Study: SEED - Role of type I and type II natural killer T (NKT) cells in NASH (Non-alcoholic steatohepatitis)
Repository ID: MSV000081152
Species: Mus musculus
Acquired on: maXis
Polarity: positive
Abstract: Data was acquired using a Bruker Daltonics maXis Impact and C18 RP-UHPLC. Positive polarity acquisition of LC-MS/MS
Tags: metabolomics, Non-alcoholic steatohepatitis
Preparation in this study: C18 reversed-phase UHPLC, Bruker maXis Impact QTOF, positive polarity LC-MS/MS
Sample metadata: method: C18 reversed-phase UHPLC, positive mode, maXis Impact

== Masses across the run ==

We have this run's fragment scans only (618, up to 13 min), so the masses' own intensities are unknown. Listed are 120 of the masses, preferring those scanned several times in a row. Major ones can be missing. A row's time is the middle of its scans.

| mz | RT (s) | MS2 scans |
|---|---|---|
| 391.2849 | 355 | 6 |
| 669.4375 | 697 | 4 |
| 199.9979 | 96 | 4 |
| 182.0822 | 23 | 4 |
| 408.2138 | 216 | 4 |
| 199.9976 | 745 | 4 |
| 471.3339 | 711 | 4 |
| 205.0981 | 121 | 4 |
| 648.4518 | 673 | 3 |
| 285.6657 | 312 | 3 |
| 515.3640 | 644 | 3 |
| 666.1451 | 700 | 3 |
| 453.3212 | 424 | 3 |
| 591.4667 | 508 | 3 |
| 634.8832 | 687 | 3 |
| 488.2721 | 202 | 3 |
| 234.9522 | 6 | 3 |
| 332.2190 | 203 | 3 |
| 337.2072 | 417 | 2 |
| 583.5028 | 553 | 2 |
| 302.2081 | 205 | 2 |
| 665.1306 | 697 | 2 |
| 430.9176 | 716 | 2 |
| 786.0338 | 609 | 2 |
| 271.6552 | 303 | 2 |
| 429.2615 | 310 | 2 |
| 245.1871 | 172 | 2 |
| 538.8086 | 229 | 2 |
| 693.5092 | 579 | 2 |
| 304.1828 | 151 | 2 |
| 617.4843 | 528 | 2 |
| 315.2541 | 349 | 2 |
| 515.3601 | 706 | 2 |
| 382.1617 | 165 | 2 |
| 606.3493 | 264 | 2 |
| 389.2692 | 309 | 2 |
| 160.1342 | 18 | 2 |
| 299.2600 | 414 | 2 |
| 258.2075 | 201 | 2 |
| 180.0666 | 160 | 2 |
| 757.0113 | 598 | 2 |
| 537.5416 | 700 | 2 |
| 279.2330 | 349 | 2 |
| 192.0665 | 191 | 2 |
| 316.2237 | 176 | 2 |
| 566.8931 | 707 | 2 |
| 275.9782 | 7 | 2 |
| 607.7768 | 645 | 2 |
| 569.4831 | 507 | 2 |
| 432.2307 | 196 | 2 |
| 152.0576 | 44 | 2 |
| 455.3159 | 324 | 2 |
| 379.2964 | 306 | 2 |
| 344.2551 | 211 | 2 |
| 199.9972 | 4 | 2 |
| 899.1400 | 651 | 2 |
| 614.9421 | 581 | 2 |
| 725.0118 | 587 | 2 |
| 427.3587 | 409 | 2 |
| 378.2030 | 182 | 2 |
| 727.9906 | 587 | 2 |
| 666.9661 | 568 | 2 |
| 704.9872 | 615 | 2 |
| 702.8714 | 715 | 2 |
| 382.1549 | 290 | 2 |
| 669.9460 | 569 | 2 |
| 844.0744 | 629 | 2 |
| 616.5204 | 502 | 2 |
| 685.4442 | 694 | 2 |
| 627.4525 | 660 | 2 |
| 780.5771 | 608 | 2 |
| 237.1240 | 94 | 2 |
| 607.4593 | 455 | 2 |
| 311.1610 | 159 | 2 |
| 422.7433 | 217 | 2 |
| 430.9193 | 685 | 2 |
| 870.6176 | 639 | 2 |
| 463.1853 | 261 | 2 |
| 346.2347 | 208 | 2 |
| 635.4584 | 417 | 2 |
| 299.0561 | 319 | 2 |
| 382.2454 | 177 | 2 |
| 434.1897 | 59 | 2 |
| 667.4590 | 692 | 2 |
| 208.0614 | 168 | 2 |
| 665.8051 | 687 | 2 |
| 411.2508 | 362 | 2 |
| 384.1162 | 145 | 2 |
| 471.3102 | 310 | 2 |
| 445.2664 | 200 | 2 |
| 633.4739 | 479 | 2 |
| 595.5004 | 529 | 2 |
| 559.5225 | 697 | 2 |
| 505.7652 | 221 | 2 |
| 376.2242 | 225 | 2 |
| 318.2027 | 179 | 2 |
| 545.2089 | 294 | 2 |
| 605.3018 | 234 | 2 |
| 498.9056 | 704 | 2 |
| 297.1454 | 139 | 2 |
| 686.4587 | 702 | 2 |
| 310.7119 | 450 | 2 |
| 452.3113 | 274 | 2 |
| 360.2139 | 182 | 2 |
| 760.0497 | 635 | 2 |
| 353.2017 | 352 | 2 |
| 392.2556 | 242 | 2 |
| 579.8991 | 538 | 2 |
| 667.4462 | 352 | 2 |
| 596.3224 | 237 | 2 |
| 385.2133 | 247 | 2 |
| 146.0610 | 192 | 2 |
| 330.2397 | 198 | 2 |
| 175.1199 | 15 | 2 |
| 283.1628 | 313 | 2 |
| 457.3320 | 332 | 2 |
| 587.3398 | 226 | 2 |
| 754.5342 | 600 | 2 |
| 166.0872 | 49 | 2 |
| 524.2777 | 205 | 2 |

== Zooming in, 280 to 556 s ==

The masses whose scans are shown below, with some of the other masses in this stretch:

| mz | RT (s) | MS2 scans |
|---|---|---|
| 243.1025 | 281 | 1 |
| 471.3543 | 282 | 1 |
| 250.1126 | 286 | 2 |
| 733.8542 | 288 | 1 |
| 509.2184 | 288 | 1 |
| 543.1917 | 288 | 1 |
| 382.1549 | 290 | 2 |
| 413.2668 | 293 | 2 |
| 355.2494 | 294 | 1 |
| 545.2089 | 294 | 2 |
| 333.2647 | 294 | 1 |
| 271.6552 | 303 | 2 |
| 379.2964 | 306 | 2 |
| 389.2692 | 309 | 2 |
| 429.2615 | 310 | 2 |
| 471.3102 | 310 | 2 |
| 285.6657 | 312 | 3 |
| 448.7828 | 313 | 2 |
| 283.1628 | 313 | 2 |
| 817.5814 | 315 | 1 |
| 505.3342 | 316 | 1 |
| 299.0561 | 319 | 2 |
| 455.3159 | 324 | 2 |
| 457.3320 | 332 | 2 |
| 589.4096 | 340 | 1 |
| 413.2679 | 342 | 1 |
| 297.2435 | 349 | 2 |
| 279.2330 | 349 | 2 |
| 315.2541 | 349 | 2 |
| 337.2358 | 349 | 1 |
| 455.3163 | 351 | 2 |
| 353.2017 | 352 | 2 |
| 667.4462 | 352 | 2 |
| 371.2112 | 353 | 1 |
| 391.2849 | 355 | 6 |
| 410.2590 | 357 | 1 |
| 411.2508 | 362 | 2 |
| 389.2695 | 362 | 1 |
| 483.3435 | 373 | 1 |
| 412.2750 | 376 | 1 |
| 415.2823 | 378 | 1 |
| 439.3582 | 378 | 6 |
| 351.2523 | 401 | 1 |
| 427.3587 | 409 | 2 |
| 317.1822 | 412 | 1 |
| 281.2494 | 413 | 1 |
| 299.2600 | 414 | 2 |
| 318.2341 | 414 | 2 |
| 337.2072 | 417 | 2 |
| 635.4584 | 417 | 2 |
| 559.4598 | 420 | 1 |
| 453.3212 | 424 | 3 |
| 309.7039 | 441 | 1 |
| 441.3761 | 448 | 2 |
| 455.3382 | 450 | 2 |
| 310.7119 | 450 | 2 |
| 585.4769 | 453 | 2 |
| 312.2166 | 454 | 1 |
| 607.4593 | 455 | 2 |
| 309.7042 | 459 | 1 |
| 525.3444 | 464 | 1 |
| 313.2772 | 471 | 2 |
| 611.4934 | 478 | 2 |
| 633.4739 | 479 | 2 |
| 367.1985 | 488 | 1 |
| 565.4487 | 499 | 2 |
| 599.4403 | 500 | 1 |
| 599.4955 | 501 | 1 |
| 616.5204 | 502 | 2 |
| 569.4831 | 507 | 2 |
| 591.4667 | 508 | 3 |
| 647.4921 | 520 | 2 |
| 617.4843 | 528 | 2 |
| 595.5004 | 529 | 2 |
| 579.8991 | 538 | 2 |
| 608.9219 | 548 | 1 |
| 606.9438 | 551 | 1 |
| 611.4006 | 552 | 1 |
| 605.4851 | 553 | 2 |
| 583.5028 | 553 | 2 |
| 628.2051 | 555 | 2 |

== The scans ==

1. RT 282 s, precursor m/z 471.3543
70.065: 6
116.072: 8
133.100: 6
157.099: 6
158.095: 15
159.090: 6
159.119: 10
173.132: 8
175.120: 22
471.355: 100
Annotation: Best ion formula, uncertain: C24H47N4O5+. Confidence 0.77.
Peak assignments:
70.065: C4H8N+
116.072: C5H10NO2+
173.132: C13H17+
175.120: C6H15N4O2+
471.355: precursor

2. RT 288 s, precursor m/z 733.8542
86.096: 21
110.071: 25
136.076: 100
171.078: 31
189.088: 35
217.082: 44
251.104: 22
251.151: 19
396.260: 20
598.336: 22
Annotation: By mass alone: 86.096 C5H12N+.

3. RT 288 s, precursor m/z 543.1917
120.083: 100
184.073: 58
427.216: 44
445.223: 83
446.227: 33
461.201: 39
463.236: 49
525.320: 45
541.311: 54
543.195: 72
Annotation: Precursor loses SO3 to 463.236.

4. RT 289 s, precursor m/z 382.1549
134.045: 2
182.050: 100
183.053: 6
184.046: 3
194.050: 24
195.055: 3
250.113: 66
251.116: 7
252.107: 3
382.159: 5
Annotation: [M+H]+ of C16H23N5O4S, probably CSc1nc(NCC=C(C)C)c2ncn(C3OC(CO)C(O)C3O)c2n1. Confidence 0.75. Class: Purine nucleosides.
Peak assignments:
250.113: C11H16N5S+ (*n1cnc2c(NCC=C(C)C)nc(SC)nc21)
382.159: precursor
Ranked candidates for C16H23N5O4S [M+H]+:
CSc1nc(NCC=C(C)C)c2ncn(C3OC(CO)C(O)C3O)c2n1, p=0.75
other, p=0.25

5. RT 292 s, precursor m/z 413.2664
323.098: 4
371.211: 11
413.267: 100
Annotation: Best ion formula, uncertain: C24H38NaO4+. A better scan would help confirm this.

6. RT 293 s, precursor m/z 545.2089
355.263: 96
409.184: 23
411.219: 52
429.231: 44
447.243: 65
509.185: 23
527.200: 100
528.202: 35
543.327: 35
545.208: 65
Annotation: Precursor loses H2O to 527.200.

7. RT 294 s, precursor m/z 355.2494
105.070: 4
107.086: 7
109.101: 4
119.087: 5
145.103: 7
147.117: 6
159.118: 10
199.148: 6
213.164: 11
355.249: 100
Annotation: Best ion formula, uncertain: C20H35O5+. Confidence 0.81.
Peak assignments:
105.070: C8H9+
107.086: C8H11+
109.101: C8H13+
119.087: C9H11+
147.117: C11H15+
159.118: C12H15+
355.249: precursor

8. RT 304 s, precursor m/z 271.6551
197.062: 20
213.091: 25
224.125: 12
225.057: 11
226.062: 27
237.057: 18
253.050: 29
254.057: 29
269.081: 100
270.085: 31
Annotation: Unassigned.

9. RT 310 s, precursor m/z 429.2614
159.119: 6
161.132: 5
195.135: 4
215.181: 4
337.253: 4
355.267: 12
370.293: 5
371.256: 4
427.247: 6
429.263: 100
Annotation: Best ion formula, uncertain: C24H38NaO5+. Confidence 0.81.
Peak assignments:
215.181: C16H23+
355.267: C24H35O2+
371.256: C22H36NaO3+ (C2H2O2 lost)
429.263: precursor

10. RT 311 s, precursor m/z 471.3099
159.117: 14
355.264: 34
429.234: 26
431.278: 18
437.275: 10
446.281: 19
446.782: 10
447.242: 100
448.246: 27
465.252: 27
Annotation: Unknown.

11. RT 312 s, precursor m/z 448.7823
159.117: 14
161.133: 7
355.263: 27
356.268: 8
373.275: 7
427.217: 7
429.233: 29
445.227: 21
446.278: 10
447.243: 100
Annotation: By mass alone: 161.133 C12H17+, 159.117 C12H15+.

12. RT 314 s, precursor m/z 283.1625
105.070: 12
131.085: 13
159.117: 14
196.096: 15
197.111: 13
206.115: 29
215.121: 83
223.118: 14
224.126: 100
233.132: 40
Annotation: Unknown.

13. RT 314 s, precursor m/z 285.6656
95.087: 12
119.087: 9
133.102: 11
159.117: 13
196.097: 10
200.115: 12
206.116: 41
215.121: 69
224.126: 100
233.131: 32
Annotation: No annotation.

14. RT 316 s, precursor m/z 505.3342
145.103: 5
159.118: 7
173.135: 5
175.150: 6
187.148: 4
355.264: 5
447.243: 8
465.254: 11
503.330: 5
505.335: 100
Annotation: By mass alone: 159.118 C12H15+, 145.103 C11H13+.

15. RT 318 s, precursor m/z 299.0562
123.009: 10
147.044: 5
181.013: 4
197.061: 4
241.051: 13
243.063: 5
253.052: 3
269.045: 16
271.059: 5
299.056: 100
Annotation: Tentatively Irilone, O=c1c(-c2ccc(O)cc2)coc2cc3c(c(O)c12)OCO3 (C16H10O6, [M+H]+). Confidence 0.64. Class: Isoflavonoids.
Peak assignments:
147.044: C9H7O2+ (C7H4O4 lost)
197.061: C13H9O2+ (C3H2O4 lost)
241.051: C14H9O4+ (C2H2O2 lost)
253.052: C15H9O4+ (CH2O2 lost)
269.045: C15H9O5+ (CH2O lost)
299.056: precursor
Ranked candidates for C16H10O6 [M+H]+:
Irilone, O=c1c(-c2ccc(O)cc2)coc2cc3c(c(O)c12)OCO3, p=0.64
8,9-dihydroxy-7-phenyl-[1,3]dioxolo[4,5-g]chromen-6-one, O=c1oc2cc3c(c(O)c2c(O)c1-c1ccccc1)OCO3, p=0.03
other, p=0.33

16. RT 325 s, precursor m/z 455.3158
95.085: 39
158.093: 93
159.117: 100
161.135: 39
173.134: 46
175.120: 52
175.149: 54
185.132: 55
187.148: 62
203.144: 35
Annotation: Composition C29H43O4+; not identified further. A better scan would help confirm this. Confidence 0.93.
Peak assignments:
95.085: C7H11+
159.117: C12H15+
175.149: C13H19+
185.132: C14H17+
187.148: C14H19+
203.144: C14H19O+

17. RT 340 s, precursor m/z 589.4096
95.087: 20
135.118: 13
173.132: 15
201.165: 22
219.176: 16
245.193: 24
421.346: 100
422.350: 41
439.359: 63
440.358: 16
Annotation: Likely formula C35H56O7 ([M+H]+, ion C35H57O7+). Confidence 0.76.
Peak assignments:
95.087: C7H11+
135.118: C10H15+
173.132: C13H17+
201.165: C15H21+
219.176: C15H23O+
421.346: C30H45O+ (C5H12O6 lost)
439.359: C30H47O2+ (C5H10O5 lost)

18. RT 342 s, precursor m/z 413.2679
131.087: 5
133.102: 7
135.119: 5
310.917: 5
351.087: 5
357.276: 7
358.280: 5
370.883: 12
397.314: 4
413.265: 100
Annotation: Best ion formula, uncertain: C24H38NaO4+. A better scan would help confirm this.

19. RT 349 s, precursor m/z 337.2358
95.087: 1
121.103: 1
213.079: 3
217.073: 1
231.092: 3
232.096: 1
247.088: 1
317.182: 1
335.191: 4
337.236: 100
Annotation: Best ion formula, uncertain: C18H34NaO4+.

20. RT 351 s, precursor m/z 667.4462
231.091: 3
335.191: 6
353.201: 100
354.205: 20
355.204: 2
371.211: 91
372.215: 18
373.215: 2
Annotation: Candidate ion formulas, none certain: C36H64N2O7P+, score 0.08.

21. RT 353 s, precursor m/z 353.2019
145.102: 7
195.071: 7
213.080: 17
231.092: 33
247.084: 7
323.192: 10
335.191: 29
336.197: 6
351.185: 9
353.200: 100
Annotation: Precursor loses H2O to 335.191, CH2O to 323.192. Candidate ion formulas, none certain: C17H29N4O2S+, score 0.66. Top candidate: [M+H]+ of C17H28N4O2S. If C17H29N4O2S+: assigned product ions: 335.191 C17H27N4OS+, 323.192 C16H27N4OS+, 231.092 C8H15N4O2S+, 213.080 C8H13N4OS+, 195.071 C8H11N4S+, 145.102 C11H13+.

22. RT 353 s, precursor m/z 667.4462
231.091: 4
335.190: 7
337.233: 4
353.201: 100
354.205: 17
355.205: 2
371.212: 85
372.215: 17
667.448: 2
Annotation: Candidate ion formulas, none certain: C36H64N2O7P+, score 0.08.

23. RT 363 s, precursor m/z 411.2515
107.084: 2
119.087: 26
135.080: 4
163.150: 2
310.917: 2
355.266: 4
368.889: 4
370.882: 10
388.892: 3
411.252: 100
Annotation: Best ion formula, uncertain: C24H36NaO4+. A better scan would help confirm this. Confidence 0.86.
Peak assignments:
119.087: C9H11+
135.080: C9H11O+
411.252: precursor

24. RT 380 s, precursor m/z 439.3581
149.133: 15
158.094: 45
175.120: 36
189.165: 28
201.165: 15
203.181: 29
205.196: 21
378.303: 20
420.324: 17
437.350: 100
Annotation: Composition C30H47O2+; not identified further. Much of the strong signal is not assigned to this ion.

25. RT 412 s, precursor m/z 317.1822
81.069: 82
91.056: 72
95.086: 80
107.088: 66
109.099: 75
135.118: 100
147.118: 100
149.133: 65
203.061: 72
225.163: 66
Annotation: Best ion formula, uncertain: C13H25N4O5+. This spectrum alone may not be enough to confirm it. Much of the strong signal is not assigned to this ion.

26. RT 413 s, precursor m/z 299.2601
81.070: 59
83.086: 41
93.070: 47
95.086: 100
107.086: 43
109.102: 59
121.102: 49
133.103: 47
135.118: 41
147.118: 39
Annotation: A weak lead: FA 18:1;O, C18H34O3, [M+H]+. Confidence 0.51.
Peak assignments:
81.070: C6H9+
83.086: C6H11+
93.070: C7H9+
95.086: C7H11+
107.086: C8H11+
109.102: C8H13+ (C10H22O3 lost)
121.102: C9H13+
133.103: C10H13+
135.118: C10H15+
147.118: C11H15+

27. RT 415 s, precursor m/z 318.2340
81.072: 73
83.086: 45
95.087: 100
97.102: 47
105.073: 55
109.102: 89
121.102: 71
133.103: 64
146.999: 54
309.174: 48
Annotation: By mass alone: 109.102 C8H13+, 97.102 C7H13+, 95.087 C7H11+, 83.086 C6H11+.

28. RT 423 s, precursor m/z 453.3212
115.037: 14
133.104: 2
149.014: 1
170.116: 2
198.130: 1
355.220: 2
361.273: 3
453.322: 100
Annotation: Likely formula C24H46O6 ([M+Na]+, ion C24H46NaO6+). A better scan would help confirm this. Confidence 0.88.
Peak assignments:
115.037: C3H8NaO3+
453.322: precursor

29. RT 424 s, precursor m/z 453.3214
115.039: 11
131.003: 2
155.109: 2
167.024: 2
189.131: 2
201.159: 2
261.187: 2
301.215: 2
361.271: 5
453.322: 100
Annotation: Likely formula C24H46O6 ([M+Na]+, ion C24H46NaO6+). A better scan would help confirm this. Confidence 0.92.
Peak assignments:
115.039: C5H7O3+
361.271: C21H38NaO3+ (C3H8O3 lost)
453.322: precursor

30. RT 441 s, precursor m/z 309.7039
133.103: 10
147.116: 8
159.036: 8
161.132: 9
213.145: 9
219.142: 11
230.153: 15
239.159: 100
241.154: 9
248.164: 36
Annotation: Not annotated.

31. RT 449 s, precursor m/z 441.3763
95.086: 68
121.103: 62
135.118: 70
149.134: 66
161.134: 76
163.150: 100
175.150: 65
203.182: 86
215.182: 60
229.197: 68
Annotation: Composition C30H49O2+; not identified further. Confidence 1.00.
Peak assignments:
95.086: C7H11+
121.103: C9H13+
135.118: C10H15+
149.134: C11H17+
161.134: C12H17+
203.182: C15H23+
215.182: C16H23+
229.197: C17H25+

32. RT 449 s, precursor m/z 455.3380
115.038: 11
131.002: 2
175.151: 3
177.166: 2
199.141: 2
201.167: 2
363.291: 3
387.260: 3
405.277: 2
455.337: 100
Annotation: Likely formula C24H48O6 ([M+Na]+, ion C24H48NaO6+). A better scan would help confirm this. Confidence 0.87.
Peak assignments:
115.038: C3H8NaO3+
455.337: precursor

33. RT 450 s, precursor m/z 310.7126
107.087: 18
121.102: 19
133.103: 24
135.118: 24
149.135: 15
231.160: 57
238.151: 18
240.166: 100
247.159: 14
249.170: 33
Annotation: Not annotated.

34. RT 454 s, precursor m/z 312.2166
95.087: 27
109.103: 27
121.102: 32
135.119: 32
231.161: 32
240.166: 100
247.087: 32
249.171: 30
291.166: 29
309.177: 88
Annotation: By mass alone: 121.102 C9H13+, 109.103 C8H13+.

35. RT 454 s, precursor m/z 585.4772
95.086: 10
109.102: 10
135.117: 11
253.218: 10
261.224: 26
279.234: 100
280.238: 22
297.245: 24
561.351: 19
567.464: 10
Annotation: Best ion formula, uncertain: C34H65O7+.
Peak assignments:
95.086: C7H11+
109.102: C8H13+
135.117: C10H15+
253.218: C16H29O2+
261.224: C18H29O+
279.234: C18H31O2+
297.245: C18H33O3+
567.464: C34H63O6+ (H2O lost)

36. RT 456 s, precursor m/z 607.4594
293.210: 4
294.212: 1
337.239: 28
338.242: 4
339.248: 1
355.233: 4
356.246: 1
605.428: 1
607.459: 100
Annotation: Best ion formula, uncertain: C34H64NaO7+.
Peak assignments:
293.210: C16H30NaO3+
337.239: C20H33O4+
607.459: precursor

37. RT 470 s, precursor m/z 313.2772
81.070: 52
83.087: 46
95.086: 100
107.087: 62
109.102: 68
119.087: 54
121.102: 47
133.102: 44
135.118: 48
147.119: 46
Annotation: Best ion formula, uncertain: C19H37O3+. Confidence 0.51.
Peak assignments:
81.070: C6H9+
83.087: C6H11+
95.086: C7H11+
107.087: C8H11+
109.102: C8H13+
119.087: C9H11+
121.102: C9H13+
133.102: C10H13+
135.118: C10H15+

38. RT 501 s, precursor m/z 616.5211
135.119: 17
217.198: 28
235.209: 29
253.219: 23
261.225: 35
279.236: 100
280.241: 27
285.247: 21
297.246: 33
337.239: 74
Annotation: Best ion formula, uncertain: C35H70NO7+. Much of the strong signal is not assigned to this ion.

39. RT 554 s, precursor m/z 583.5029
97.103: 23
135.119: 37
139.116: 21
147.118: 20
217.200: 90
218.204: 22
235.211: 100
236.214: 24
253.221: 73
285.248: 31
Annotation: By mass alone: 147.118 C11H15+, 97.103 C7H13+.

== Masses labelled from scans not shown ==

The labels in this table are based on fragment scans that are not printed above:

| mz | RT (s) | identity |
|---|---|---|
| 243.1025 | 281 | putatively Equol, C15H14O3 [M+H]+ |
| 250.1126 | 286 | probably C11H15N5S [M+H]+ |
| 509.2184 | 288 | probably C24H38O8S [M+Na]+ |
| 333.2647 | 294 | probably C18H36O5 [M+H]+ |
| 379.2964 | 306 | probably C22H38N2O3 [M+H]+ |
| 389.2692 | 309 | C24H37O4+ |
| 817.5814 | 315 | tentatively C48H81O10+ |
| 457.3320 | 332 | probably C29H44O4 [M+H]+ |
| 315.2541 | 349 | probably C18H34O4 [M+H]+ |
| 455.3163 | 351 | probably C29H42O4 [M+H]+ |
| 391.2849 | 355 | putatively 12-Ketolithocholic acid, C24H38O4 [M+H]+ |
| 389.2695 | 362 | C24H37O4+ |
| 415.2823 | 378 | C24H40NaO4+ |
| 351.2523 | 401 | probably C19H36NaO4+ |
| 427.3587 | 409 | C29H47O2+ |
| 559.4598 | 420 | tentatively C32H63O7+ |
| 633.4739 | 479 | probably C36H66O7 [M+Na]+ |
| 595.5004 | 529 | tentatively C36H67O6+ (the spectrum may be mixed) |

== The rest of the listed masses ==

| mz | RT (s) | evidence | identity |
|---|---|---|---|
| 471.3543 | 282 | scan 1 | tentatively C24H47N4O5+ |
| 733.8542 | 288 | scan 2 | unknown |
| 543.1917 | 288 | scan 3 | unknown |
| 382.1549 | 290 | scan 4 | likely CSc1nc(NCC=C(C)C)c2ncn(C3OC(CO)C(O)C3O)c2n1, C16H23N5O4S [M+H]+ |
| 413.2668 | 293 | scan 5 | tentatively C24H38NaO4+ |
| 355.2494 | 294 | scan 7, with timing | tentatively C20H35O5+, though it may just be [M+Na]+ of the molecule that gives 333.2647 (C18H36O5) |
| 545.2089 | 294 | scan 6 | unknown |
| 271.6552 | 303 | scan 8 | unknown |
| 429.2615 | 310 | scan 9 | tentatively C24H38NaO5+ |
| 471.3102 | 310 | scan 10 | unknown |
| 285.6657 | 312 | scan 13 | unknown |
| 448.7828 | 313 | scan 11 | unknown |
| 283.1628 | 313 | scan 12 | unknown |
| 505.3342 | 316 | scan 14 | unknown |
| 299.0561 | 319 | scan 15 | tentatively Irilone, C16H10O6 [M+H]+ |
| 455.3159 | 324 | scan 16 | probably C29H43O4+ |
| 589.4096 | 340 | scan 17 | probably C35H56O7 [M+H]+ |
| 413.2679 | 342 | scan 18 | tentatively C24H38NaO4+ |
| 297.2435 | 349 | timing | probably [M+H-H2O]+ of the molecule that gives 315.2541 (C18H34O4) |
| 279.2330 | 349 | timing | probably [M+H-2H2O]+ of the molecule that gives 315.2541 (C18H34O4) |
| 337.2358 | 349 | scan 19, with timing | probably [M+Na]+ of the molecule that gives 315.2541 (C18H34O4) |
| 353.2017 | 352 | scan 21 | unknown |
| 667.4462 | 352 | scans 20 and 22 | unknown |
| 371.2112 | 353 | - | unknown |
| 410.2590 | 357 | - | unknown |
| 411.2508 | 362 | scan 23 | tentatively C24H36NaO4+ |
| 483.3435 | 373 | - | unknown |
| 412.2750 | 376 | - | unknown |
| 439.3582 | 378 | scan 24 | probably C30H47O2+ (the spectrum may be mixed) |
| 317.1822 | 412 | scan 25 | tentatively C13H25N4O5+ (the spectrum may be mixed) |
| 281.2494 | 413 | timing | probably [M+H-H2O]+ of the molecule that gives 299.2600 (tentatively FA 18:1;O) |
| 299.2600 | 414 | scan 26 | tentatively FA 18:1;O, C18H34O3 [M+H]+ |
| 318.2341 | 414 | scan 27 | unknown |
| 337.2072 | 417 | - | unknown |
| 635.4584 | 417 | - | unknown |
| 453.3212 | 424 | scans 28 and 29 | probably C24H46O6 [M+Na]+ |
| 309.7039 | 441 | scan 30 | unknown |
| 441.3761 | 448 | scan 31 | C30H49O2+ |
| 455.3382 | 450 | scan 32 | probably C24H48O6 [M+Na]+ |
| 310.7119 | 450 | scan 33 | unknown |
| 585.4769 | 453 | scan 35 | tentatively C34H65O7+ |
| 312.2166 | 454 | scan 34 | unknown |
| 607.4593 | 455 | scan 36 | tentatively C34H64NaO7+ |
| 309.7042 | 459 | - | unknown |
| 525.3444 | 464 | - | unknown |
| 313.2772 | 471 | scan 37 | tentatively C19H37O3+ |
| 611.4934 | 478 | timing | probably [M+H]+ of the molecule that gives 633.4739 (C36H66O7) |
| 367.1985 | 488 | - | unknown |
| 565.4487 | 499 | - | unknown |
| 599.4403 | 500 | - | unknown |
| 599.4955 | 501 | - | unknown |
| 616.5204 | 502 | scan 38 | tentatively C35H70NO7+ (the spectrum may be mixed) |
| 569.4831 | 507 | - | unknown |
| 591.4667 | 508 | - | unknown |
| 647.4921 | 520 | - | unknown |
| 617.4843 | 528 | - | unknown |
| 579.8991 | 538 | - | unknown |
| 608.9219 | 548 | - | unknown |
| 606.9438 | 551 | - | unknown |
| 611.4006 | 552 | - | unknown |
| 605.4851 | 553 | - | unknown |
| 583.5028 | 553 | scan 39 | unknown |
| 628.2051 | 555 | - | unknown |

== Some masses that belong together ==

- At 349 s, 4 masses probably come from one molecule, C18H34O4: 315.2541 [M+H]+, 337.2358 [M+Na]+, 297.2435 [M+H-H2O]+ and 279.2330 [M+H-2H2O]+.
- At 414 s, 2 masses probably come from one molecule, tentatively FA 18:1;O (C18H34O3): 299.2600 [M+H]+ and 281.2494 [M+H-H2O]+.
- At 479 s, 2 masses probably come from one molecule, C36H66O7: 633.4739 [M+Na]+ and 611.4934 [M+H]+.